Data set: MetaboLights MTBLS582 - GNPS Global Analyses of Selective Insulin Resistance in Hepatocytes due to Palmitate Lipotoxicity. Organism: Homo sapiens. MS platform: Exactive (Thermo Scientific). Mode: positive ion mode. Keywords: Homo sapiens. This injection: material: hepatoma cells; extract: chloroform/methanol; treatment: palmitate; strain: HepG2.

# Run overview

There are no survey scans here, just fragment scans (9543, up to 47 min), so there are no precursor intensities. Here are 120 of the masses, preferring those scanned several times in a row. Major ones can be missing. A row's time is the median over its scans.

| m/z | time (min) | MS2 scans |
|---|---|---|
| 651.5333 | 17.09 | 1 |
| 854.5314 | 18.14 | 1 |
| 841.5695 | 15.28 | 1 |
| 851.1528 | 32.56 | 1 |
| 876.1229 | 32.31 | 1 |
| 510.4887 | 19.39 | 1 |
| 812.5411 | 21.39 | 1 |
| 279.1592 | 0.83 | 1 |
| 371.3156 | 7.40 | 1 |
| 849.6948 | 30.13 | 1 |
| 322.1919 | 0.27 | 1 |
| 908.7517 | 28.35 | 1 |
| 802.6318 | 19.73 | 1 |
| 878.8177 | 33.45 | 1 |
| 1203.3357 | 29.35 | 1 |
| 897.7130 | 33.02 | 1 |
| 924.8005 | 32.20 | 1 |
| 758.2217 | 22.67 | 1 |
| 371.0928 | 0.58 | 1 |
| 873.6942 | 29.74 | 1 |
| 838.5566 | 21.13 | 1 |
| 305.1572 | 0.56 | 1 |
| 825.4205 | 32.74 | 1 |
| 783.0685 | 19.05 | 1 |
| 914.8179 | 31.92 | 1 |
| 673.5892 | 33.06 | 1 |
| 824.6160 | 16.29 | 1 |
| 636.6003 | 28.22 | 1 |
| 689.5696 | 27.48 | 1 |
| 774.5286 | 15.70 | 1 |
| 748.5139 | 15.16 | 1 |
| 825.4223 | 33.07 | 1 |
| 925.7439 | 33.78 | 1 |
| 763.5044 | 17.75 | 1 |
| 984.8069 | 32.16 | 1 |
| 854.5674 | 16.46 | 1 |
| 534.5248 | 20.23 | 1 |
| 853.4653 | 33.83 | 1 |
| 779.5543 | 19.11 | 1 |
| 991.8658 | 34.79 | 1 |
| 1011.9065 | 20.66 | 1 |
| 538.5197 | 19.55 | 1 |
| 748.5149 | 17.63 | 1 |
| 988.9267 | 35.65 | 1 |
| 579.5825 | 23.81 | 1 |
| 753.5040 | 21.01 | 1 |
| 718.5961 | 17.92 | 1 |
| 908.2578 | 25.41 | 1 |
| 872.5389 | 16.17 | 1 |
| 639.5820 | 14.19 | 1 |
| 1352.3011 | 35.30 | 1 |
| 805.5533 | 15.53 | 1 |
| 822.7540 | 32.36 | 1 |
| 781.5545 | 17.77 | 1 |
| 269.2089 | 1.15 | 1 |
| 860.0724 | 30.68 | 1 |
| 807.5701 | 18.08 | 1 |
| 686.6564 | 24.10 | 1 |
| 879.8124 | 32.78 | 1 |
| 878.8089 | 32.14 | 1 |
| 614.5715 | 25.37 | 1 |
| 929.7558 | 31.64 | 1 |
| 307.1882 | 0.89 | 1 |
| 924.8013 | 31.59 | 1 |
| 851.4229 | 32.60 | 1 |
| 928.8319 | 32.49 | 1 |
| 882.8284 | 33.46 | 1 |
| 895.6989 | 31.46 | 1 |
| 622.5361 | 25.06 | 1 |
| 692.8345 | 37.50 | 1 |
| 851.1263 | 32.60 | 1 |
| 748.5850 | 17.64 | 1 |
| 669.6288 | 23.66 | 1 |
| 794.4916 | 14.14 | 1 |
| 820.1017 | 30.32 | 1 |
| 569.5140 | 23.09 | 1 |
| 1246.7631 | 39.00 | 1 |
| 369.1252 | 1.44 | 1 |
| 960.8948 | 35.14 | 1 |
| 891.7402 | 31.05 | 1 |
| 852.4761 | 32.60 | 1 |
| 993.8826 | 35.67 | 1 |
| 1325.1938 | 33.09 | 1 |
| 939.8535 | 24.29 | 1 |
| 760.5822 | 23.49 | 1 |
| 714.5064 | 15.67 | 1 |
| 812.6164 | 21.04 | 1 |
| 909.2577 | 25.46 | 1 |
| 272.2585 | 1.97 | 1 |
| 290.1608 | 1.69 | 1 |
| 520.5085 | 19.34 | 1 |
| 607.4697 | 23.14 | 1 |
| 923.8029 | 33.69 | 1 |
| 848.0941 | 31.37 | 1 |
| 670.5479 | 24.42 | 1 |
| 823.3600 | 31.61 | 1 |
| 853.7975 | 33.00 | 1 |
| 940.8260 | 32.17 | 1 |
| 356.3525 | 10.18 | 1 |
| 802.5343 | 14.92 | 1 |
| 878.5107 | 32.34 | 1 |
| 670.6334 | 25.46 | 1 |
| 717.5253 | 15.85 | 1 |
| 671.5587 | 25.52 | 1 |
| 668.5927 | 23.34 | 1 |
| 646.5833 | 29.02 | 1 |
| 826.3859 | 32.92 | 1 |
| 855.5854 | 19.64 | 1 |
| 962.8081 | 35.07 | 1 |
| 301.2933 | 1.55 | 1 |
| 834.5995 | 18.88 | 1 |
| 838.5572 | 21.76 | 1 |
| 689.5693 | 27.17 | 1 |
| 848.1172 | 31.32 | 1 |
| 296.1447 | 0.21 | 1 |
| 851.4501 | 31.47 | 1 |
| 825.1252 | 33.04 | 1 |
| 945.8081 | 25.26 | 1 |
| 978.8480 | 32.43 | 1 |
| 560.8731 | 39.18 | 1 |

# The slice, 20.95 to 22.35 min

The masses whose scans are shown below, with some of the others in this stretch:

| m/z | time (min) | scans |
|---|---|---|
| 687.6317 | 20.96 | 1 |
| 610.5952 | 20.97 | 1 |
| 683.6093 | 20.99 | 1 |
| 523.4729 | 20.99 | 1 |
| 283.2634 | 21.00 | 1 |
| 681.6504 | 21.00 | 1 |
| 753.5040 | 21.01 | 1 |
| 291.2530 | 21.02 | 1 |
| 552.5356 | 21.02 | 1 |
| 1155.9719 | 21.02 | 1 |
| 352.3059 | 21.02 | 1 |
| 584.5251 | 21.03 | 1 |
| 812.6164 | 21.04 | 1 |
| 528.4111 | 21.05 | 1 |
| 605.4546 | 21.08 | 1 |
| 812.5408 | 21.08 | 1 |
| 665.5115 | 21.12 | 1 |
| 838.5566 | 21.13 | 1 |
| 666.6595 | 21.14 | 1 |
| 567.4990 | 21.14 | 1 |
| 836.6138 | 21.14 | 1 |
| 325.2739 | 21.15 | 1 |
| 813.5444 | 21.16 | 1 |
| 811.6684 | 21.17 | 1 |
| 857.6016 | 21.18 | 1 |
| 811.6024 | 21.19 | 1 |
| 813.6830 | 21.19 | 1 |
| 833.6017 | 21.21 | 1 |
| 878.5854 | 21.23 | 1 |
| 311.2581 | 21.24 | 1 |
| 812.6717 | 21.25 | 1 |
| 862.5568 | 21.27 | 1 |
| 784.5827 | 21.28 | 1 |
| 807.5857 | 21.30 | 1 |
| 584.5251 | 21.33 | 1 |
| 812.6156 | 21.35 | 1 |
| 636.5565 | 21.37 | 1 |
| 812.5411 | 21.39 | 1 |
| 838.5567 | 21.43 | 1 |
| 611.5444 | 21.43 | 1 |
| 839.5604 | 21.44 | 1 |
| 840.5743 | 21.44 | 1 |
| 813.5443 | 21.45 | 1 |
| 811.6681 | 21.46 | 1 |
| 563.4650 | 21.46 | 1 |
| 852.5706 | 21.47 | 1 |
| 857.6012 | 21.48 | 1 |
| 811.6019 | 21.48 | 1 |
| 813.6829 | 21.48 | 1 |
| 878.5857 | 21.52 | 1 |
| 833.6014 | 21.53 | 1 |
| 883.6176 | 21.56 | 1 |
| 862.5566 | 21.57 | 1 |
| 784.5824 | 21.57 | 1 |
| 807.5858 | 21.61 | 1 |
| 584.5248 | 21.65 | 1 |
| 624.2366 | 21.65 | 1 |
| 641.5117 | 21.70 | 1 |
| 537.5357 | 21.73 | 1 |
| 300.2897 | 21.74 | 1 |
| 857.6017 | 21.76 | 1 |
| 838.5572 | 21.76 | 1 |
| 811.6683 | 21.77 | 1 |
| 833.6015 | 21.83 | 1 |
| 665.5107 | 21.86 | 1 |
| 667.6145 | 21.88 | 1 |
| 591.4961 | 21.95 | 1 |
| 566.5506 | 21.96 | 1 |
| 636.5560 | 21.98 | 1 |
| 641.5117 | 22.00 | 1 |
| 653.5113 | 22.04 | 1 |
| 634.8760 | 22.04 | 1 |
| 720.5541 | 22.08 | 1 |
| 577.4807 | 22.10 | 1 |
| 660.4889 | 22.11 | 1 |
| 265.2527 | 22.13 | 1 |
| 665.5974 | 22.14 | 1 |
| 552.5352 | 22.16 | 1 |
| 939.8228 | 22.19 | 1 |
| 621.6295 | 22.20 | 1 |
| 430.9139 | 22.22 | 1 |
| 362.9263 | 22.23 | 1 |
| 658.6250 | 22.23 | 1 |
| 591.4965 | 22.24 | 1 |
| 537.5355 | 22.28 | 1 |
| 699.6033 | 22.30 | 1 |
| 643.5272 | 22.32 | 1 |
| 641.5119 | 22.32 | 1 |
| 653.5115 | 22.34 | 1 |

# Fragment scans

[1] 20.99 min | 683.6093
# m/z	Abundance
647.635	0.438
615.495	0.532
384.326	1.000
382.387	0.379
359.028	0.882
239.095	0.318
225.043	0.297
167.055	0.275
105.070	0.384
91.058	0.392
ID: Reads as siloxane background ion. (p = 0.95)

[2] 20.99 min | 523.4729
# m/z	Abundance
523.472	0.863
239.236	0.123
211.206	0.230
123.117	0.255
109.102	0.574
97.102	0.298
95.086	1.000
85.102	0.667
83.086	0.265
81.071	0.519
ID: Tentative composition C33H63O4+. (p = 0.66).
Peak assignments: 523.472 C33H63O4+ precursor; 211.206 C14H27O+; 123.117 C9H15+; 109.102 C8H13+; 97.102 C7H13+; 95.086 C7H11+; 85.102 C6H13+; 83.086 C6H11+; 81.071 C6H9+

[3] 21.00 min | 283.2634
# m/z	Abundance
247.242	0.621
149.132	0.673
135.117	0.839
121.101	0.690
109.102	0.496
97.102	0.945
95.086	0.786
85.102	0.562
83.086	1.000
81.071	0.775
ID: Composition C18H35O2+; not identified further. (p = 1.00).
Peak assignments: 149.132 C11H17+; 135.117 C10H15+; 121.101 C9H13+; 109.102 C8H13+ (loss of C10H22O2); 97.102 C7H13+ (loss of C11H22O2); 95.086 C7H11+ (loss of C11H24O2); 85.102 C6H13+ (loss of C12H22O2); 83.086 C6H11+; 81.071 C6H9+

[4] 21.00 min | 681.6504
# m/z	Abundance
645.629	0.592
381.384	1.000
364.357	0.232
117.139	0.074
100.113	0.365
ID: Composition C42H85N2O4+; not identified further.

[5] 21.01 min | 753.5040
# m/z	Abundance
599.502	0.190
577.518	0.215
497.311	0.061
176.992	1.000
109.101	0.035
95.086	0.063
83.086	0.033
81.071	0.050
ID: Tentative composition C40H75NaO9P+.
Peak assignments: 599.502 C37H68NaO4+ (loss of C3H7O5P); 577.518 C35H70NaO4+ (loss of C5H5O5P); 176.992 C3H7NaO5P+; 95.086 C7H11+; 81.071 C6H9+

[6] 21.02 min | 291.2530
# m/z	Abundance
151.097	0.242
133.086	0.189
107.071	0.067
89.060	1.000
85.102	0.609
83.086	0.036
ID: Likely formula C16H34O4 ([M+H]+, ion C16H35O4+). (p = 1.00). Class: Organooxygen compounds.
Peak assignments: 151.097 C6H15O4+ (loss of C10H20); 107.071 C4H11O3+ (loss of C12H24O); 85.102 C6H13+

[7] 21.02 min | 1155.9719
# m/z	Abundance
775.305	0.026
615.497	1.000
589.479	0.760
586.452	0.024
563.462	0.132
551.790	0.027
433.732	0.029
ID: Composition C70H132NaO10+; not identified further. This ion alone may not settle the call. Much of the strong signal is not assigned to this ion.

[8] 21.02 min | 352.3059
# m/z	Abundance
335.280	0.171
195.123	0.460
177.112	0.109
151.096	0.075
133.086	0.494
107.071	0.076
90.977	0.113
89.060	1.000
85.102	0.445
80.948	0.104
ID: Likely formula C18H38O5 ([M+NH4]+, ion C18H42NO5+). (p = 0.98). Class: Organooxygen compounds.
Peak assignments: 335.280 C18H39O5+ (loss of NH3); 195.123 C8H19O5+ (loss of C10H23N); 151.096 C6H15O4+; 107.071 C4H11O3+; 85.102 C6H13+
Chance of each structure for C18H38O5 [M+NH4]+: 2-[2-[2-(2-decoxyethoxy)ethoxy]ethoxy]ethanol, CCCCCCCCCCOCCOCCOCCOCCO, p=0.20; 2-[2-[2-[2-(8-methylnonoxy)ethoxy]ethoxy]ethoxy]ethanol, CC(C)CCCCCCCOCCOCCOCCOCCO, p=0.05; not listed, p=0.75

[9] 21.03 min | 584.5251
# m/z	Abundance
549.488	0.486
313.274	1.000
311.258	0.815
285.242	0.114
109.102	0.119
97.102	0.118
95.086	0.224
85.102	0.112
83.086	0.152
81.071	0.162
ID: Fragments are those of a diacylglycerol. Mass fits DG 16:0_16:1, C35H66O5, as [M+NH4]+.
Peak assignments: 109.102 C8H13+; 97.102 C7H13+; 95.086 C7H11+; 85.102 C6H13+; 83.086 C6H11+; 81.071 C6H9+

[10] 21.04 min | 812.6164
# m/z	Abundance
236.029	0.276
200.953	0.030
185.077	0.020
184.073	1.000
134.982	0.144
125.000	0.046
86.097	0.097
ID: Lipid: PC 38:3 (C46H86NO8P, [M+H]+). Sum composition; the individual chains are not resolved.
Peak assignments: 184.073 C5H15NO4P+; 125.000 C2H6O4P+; 86.097 C5H12N+

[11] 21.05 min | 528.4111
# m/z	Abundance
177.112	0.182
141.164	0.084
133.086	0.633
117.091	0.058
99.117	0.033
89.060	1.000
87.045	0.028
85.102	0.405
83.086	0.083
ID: [M+NH4]+ of C26H54O9; a weak lead is CCCCCCCCCCOCCOCCOCCOCCOCCOCCOCCOCCO or something close to it. (p = 0.52). Class: Organooxygen compounds.
Peak assignments: 177.112 C8H17O4+; 141.164 C10H21+; 133.086 C6H13O3+; 117.091 C6H13O2+; 89.060 C4H9O2+; 85.102 C6H13+; 83.086 C6H11+
Chance of each structure for C26H54O9 [M+NH4]+: CCCCCCCCCCOCCOCCOCCOCCOCCOCCOCCOCCO, p=0.47; CC(C)CCCCCCCOCCOCCOCCOCCOCCOCCOCCOCCO, p=0.08; CCCCCC(CCC)COCCOCCOCCOCCOCCOCCOCCOCCO, p=0.04; not listed, p=0.41

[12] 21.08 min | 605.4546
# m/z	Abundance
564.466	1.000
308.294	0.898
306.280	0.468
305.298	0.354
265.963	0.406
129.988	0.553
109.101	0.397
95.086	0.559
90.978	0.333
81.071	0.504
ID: Elutes with scan 9, and the two masses fit one molecule, C35H66O5, as [M+NH4]+ there and [M+K]+ here. So this ion is probably C35H66KO5+.

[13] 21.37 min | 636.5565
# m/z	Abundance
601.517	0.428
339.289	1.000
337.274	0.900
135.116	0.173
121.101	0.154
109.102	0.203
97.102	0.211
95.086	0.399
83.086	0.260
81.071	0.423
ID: Composition C39H74NO5+; not identified further. (p = 1.00). Class: Glycerolipids.
Peak assignments: 337.274 C21H37O3+; 121.101 C9H13+; 109.102 C8H13+; 97.102 C7H13+; 95.086 C7H11+; 83.086 C6H11+; 81.071 C6H9+

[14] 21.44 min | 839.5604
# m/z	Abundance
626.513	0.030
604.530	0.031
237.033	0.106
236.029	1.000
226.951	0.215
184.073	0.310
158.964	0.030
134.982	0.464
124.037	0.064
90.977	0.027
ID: [M+Na]+ of C44H82NO10P; a weak lead is CCCCCCCCC=CCCCCCCCC(=O)OCC(COP(=O)(O)OCCNC(=O)OCC)OC(=O)CCCCCCCC=CCCCCCCCC or something close to it. What was isolated is the M+1 isotope of that ion. (p = 0.50)

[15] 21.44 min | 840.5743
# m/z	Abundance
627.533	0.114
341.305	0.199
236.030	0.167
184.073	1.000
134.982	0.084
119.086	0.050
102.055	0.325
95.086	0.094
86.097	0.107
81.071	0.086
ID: Probably PS 40:4, C46H82NO10P, as [M+H]+. (p = 0.76).
Peak assignments: 184.073 C5H15NO4P+; 119.086 C9H11+; 102.055 C4H8NO2+; 95.086 C7H11+; 86.097 C5H12N+; 81.071 C6H9+

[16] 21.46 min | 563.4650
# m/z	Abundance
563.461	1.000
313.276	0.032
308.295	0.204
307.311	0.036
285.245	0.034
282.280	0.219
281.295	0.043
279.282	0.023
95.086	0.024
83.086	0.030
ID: Fragments with one fitting formula: 95.086 C7H11+, 83.086 C6H11+.

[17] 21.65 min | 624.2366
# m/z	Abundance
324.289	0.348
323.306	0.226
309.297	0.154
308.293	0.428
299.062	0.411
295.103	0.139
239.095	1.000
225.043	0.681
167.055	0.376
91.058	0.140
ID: Reads as siloxane background ion. This scan alone may not settle the call. (p = 0.93)

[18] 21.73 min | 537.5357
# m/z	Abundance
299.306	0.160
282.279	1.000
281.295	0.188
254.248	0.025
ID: Composition C34H69N2O2+; not identified further.

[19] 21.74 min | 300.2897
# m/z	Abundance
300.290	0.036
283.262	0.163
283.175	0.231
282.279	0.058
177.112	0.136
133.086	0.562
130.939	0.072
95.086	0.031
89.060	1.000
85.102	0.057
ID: Composition C18H38NO2+; not identified further.

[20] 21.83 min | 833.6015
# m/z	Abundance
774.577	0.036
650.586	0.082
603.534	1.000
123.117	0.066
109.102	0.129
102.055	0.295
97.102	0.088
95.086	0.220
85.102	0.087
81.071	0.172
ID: [M+NH4]+ of C44H82NO10P; a weak lead is CCCCCCCCC=CCCCCCCCC(=O)OCC(COP(=O)(O)OCCNC(=O)OCC)OC(=O)CCCCCCCC=CCCCCCCCC or something close to it. This ion alone may not settle the call. (p = 0.50).
Peak assignments: 650.586 C37H81NO5P+ (loss of C7H5NO5); 603.534 C34H71N2O6+; 123.117 C9H15+; 109.102 C8H13+; 102.055 C4H8NO2+; 97.102 C7H13+; 95.086 C7H11+; 85.102 C6H13+; 81.071 C6H9+

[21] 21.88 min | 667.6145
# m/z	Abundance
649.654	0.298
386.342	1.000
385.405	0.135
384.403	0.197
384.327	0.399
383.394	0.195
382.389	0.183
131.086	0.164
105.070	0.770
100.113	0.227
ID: Fragments with one fitting formula: 131.086 C10H11+, 105.070 C8H9+, 100.113 C6H14N+.

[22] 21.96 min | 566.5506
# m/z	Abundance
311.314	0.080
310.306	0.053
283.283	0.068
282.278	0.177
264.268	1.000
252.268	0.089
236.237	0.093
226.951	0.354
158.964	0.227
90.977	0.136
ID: Tentative composition C36H72NO3+. This ion alone may not settle the call.

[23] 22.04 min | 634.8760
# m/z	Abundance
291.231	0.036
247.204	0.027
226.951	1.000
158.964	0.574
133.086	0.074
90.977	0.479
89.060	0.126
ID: Reads as salt cluster ion. (p = 0.80)

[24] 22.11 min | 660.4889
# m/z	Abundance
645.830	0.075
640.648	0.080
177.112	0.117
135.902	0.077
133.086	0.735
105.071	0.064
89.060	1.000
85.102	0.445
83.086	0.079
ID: [M+NH4]+ of C32H66O12; a weak lead is CCCCCCCCCCOCCOCCOCCOCCOCCOCCOCCOCCOCCOCCOCCO or something close to it. (p = 0.52). Class: Organooxygen compounds.
Peak assignments: 177.112 C8H17O4+; 133.086 C6H13O3+; 105.071 C8H9+; 89.060 C4H9O2+; 85.102 C6H13+; 83.086 C6H11+
Chance of each structure for C32H66O12 [M+NH4]+: CCCCCCCCCCOCCOCCOCCOCCOCCOCCOCCOCCOCCOCCOCCO, p=0.35; not listed, p=0.65

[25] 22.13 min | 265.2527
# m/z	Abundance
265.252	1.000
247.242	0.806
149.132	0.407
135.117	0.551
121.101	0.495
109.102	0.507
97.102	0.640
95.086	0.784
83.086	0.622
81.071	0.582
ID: Composition C18H33O+; not identified further. (p = 1.00). Class: Fatty Acyls.
Peak assignments: 265.252 C18H33O+ precursor; 149.132 C11H17+ (loss of C7H16O); 135.117 C10H15+ (loss of C8H18O); 121.101 C9H13+ (loss of C9H20O); 109.102 C8H13+ (loss of C10H20O); 97.102 C7H13+ (loss of C11H20O); 95.086 C7H11+ (loss of C11H22O); 83.086 C6H11+ (loss of C12H22O); 81.071 C6H9+ (loss of C12H24O)

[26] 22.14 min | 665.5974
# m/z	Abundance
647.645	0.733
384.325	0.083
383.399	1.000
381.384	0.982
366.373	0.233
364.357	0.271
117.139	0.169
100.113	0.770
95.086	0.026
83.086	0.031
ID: Fragments with one fitting formula: 117.139 C6H17N2+, 100.113 C6H14N+.

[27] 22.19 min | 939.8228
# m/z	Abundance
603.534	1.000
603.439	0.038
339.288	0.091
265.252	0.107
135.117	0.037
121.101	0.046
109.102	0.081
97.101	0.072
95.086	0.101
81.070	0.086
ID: Fragments with one fitting formula: 109.102 C8H13+, 97.101 C7H13+, 95.086 C7H11+, 81.070 C6H9+.

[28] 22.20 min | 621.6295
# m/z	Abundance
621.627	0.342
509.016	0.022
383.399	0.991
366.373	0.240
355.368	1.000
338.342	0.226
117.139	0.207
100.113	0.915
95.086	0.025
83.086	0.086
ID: Likely formula C40H80N2O2 ([M+H]+, ion C40H81N2O2+).

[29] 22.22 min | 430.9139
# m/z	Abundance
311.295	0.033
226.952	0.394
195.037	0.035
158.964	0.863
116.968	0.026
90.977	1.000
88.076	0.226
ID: Reads as salt cluster ion. (p = 0.84)

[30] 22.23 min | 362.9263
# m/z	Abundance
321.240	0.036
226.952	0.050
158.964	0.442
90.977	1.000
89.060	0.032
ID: Reads as salt cluster ion. (p = 0.94)

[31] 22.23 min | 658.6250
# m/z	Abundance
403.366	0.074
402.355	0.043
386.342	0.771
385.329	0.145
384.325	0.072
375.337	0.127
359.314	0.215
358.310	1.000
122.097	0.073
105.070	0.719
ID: Fragments with one fitting formula: 122.097 C8H12N+, 105.070 C8H9+.

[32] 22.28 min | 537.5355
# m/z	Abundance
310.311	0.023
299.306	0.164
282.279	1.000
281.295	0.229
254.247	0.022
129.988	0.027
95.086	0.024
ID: Composition C34H69N2O2+; not identified further.

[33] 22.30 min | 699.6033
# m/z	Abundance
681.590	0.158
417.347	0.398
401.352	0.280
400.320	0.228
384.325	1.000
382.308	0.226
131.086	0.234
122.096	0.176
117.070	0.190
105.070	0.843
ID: Tentative composition C44H79N2O4+. (p = 0.64).
Peak assignments: 131.086 C10H11+; 122.096 C8H12N+; 117.070 C9H9+; 105.070 C8H9+
Chance of each structure for C44H78N2O4 [M+H]+: CCCCCCC(O)CC=CCCCCCCCC(=O)NCc1cccc(CNC(=O)CCCCCCCCCCC(O)CCCCCC)c1 (in silico), p=0.15; not listed, p=0.85

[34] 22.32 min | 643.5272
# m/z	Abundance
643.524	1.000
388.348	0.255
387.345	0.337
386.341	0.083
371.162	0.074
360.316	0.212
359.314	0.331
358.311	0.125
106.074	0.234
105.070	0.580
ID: Fragments with one fitting formula: 105.070 C8H9+.

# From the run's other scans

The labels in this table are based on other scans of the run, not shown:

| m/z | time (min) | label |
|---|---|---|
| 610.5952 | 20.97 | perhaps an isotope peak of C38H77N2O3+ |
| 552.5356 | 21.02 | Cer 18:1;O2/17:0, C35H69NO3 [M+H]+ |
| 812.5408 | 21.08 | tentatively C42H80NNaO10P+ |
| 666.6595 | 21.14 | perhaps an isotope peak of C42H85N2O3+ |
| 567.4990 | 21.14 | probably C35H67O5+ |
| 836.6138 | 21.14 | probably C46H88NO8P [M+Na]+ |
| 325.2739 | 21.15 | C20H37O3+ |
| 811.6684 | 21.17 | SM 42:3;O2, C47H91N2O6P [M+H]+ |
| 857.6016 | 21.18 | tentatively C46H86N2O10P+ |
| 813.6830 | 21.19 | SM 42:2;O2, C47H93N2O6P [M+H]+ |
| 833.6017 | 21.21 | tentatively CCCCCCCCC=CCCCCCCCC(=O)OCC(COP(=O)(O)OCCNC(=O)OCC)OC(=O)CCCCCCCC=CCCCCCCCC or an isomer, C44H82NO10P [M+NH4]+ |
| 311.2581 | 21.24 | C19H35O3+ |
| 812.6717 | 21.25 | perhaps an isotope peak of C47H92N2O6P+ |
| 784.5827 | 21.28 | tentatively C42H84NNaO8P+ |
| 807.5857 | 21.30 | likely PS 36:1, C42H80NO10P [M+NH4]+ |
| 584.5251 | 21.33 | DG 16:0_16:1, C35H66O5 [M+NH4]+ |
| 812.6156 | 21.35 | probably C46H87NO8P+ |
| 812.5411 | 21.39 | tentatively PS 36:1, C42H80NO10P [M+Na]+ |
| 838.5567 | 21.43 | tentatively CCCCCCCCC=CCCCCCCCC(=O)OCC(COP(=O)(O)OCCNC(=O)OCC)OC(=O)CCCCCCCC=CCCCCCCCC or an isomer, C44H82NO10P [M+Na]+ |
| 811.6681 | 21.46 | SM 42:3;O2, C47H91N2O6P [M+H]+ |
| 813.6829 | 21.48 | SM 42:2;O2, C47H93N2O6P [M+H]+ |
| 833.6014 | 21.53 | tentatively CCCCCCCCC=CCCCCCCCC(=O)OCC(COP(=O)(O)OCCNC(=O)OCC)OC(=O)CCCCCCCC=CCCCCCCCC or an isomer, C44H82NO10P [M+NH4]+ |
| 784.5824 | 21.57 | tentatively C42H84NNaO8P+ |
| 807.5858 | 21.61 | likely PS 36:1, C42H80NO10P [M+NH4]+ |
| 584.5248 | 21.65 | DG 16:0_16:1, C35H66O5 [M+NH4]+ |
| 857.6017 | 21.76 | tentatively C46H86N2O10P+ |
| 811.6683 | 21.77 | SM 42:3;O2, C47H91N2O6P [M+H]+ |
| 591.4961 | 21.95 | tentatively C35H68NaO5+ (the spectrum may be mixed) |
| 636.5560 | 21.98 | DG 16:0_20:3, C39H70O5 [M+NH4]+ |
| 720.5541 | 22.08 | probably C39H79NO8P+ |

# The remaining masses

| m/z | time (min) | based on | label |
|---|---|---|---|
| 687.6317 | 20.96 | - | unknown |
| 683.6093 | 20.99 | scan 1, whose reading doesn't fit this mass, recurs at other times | unknown (perhaps background, or a peak's tail) |
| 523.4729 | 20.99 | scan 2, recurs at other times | tentatively C33H63O4+ (perhaps background, or a peak's tail) |
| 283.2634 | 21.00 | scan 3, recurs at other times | C18H35O2+ (perhaps background, or a peak's tail) |
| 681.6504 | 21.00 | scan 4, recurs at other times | probably C42H85N2O4+ (perhaps background, or a peak's tail) |
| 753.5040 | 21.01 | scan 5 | tentatively C40H75NaO9P+ |
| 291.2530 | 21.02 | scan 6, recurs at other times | probably C16H34O4 [M+H]+ (perhaps background, or a peak's tail) |
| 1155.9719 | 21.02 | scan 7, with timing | probably [2M+Na]+ of the molecule that gives 584.5251 (DG 16:0_16:1) |
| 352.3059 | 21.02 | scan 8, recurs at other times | probably C18H38O5 [M+NH4]+ (perhaps background, or a peak's tail) |
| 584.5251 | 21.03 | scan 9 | DG 16:0_16:1, C35H66O5 [M+NH4]+ |
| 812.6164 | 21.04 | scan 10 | PC 38:3, C46H86NO8P [M+H]+ |
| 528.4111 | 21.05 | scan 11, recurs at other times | tentatively CCCCCCCCCCOCCOCCOCCOCCOCCOCCOCCOCCO or an isomer, C26H54O9 [M+NH4]+, usually a lab contaminant (perhaps background, or a peak's tail) |
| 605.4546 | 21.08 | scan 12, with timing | probably [M+K]+ of the molecule that gives 584.5251 (DG 16:0_16:1) |
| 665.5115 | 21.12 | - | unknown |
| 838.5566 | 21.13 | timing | probably [M+Na]+ of the molecule that gives 833.6017 (C44H82NO10P) |
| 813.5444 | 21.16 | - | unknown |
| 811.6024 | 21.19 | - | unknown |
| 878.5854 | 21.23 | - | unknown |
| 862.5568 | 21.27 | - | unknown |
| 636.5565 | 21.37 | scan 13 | C39H74NO5+ |
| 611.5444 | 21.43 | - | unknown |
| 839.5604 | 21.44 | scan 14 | perhaps an isotope peak of C44H82NNaO10P+ |
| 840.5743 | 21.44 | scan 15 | likely PS 40:4, C46H82NO10P [M+H]+ |
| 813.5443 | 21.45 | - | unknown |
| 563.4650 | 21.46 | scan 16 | unknown |
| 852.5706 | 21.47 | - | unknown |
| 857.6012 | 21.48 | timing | probably [M+NH4]+ of the molecule that gives 840.5743 (likely PS 40:4) |
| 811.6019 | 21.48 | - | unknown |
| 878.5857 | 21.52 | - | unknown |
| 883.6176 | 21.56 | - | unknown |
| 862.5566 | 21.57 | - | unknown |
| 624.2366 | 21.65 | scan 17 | probably a siloxane background ion |
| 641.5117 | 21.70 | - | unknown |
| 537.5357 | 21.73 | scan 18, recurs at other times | probably C34H69N2O2+ (perhaps background, or a peak's tail) |
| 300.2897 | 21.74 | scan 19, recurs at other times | probably C18H38NO2+ (perhaps background, or a peak's tail) |
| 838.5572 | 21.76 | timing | probably [M+Na]+ of the molecule that gives 833.6015 (C44H82NO10P) |
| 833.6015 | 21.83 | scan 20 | tentatively CCCCCCCCC=CCCCCCCCC(=O)OCC(COP(=O)(O)OCCNC(=O)OCC)OC(=O)CCCCCCCC=CCCCCCCCC or an isomer, C44H82NO10P [M+NH4]+ |
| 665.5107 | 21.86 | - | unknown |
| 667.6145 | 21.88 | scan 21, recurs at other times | unknown (perhaps background, or a peak's tail) |
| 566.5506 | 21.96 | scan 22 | tentatively C36H72NO3+ |
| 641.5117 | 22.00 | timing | probably [M+Na]+ of the molecule that gives 636.5560 (DG 16:0_20:3) |
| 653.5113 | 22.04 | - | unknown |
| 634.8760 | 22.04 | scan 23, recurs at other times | probably a salt cluster ion (perhaps background, or a peak's tail) |
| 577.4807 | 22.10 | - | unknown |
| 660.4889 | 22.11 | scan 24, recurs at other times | tentatively CCCCCCCCCCOCCOCCOCCOCCOCCOCCOCCOCCOCCOCCOCCO or an isomer, C32H66O12 [M+NH4]+, usually a lab contaminant (perhaps background, or a peak's tail) |
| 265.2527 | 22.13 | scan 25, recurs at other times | C18H33O+ (perhaps background, or a peak's tail) |
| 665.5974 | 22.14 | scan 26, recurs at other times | unknown (perhaps background, or a peak's tail) |
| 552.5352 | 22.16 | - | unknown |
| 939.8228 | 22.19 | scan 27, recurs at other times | unknown (perhaps background, or a peak's tail) |
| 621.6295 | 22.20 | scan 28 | probably C40H80N2O2 [M+H]+ |
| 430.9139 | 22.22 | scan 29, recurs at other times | probably a salt cluster ion (perhaps background, or a peak's tail) |
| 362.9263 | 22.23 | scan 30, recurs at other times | probably a salt cluster ion (perhaps background, or a peak's tail) |
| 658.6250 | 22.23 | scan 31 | unknown |
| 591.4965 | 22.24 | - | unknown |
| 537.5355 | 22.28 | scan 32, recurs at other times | probably C34H69N2O2+ (perhaps background, or a peak's tail) |
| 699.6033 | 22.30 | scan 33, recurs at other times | tentatively C44H79N2O4+ (perhaps background, or a peak's tail) |
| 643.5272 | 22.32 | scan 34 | unknown |
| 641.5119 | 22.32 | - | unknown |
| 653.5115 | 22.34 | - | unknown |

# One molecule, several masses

- At 21.03 min, 3 masses probably come from one molecule, DG 16:0_16:1 (C35H66O5): 584.5251 [M+NH4]+, 605.4546 [M+K]+ and 1155.9719 [2M+Na]+.
- At 21.21 min, 2 masses probably come from one molecule, tentatively CCCCCCCCC=CCCCCCCCC(=O)OCC(COP(=O)(O)OCCNC(=O)OCC)OC(=O)CCCCCCCC=CCCCCCCCC or an isomer (C44H82NO10P): 833.6017 [M+NH4]+ and 838.5566 [M+Na]+.
- At 21.44 min, 2 masses probably come from one molecule, likely PS 40:4 (C46H82NO10P): 840.5743 [M+H]+ and 857.6012 [M+NH4]+.
- At 21.83 min, 2 masses probably come from one molecule, tentatively CCCCCCCCC=CCCCCCCCC(=O)OCC(COP(=O)(O)OCCNC(=O)OCC)OC(=O)CCCCCCCC=CCCCCCCCC or an isomer (C44H82NO10P): 833.6015 [M+NH4]+ and 838.5572 [M+Na]+.
- At 21.98 min, 2 masses probably come from one molecule, DG 16:0_20:3 (C39H70O5): 636.5560 [M+NH4]+ and 641.5117 [M+Na]+.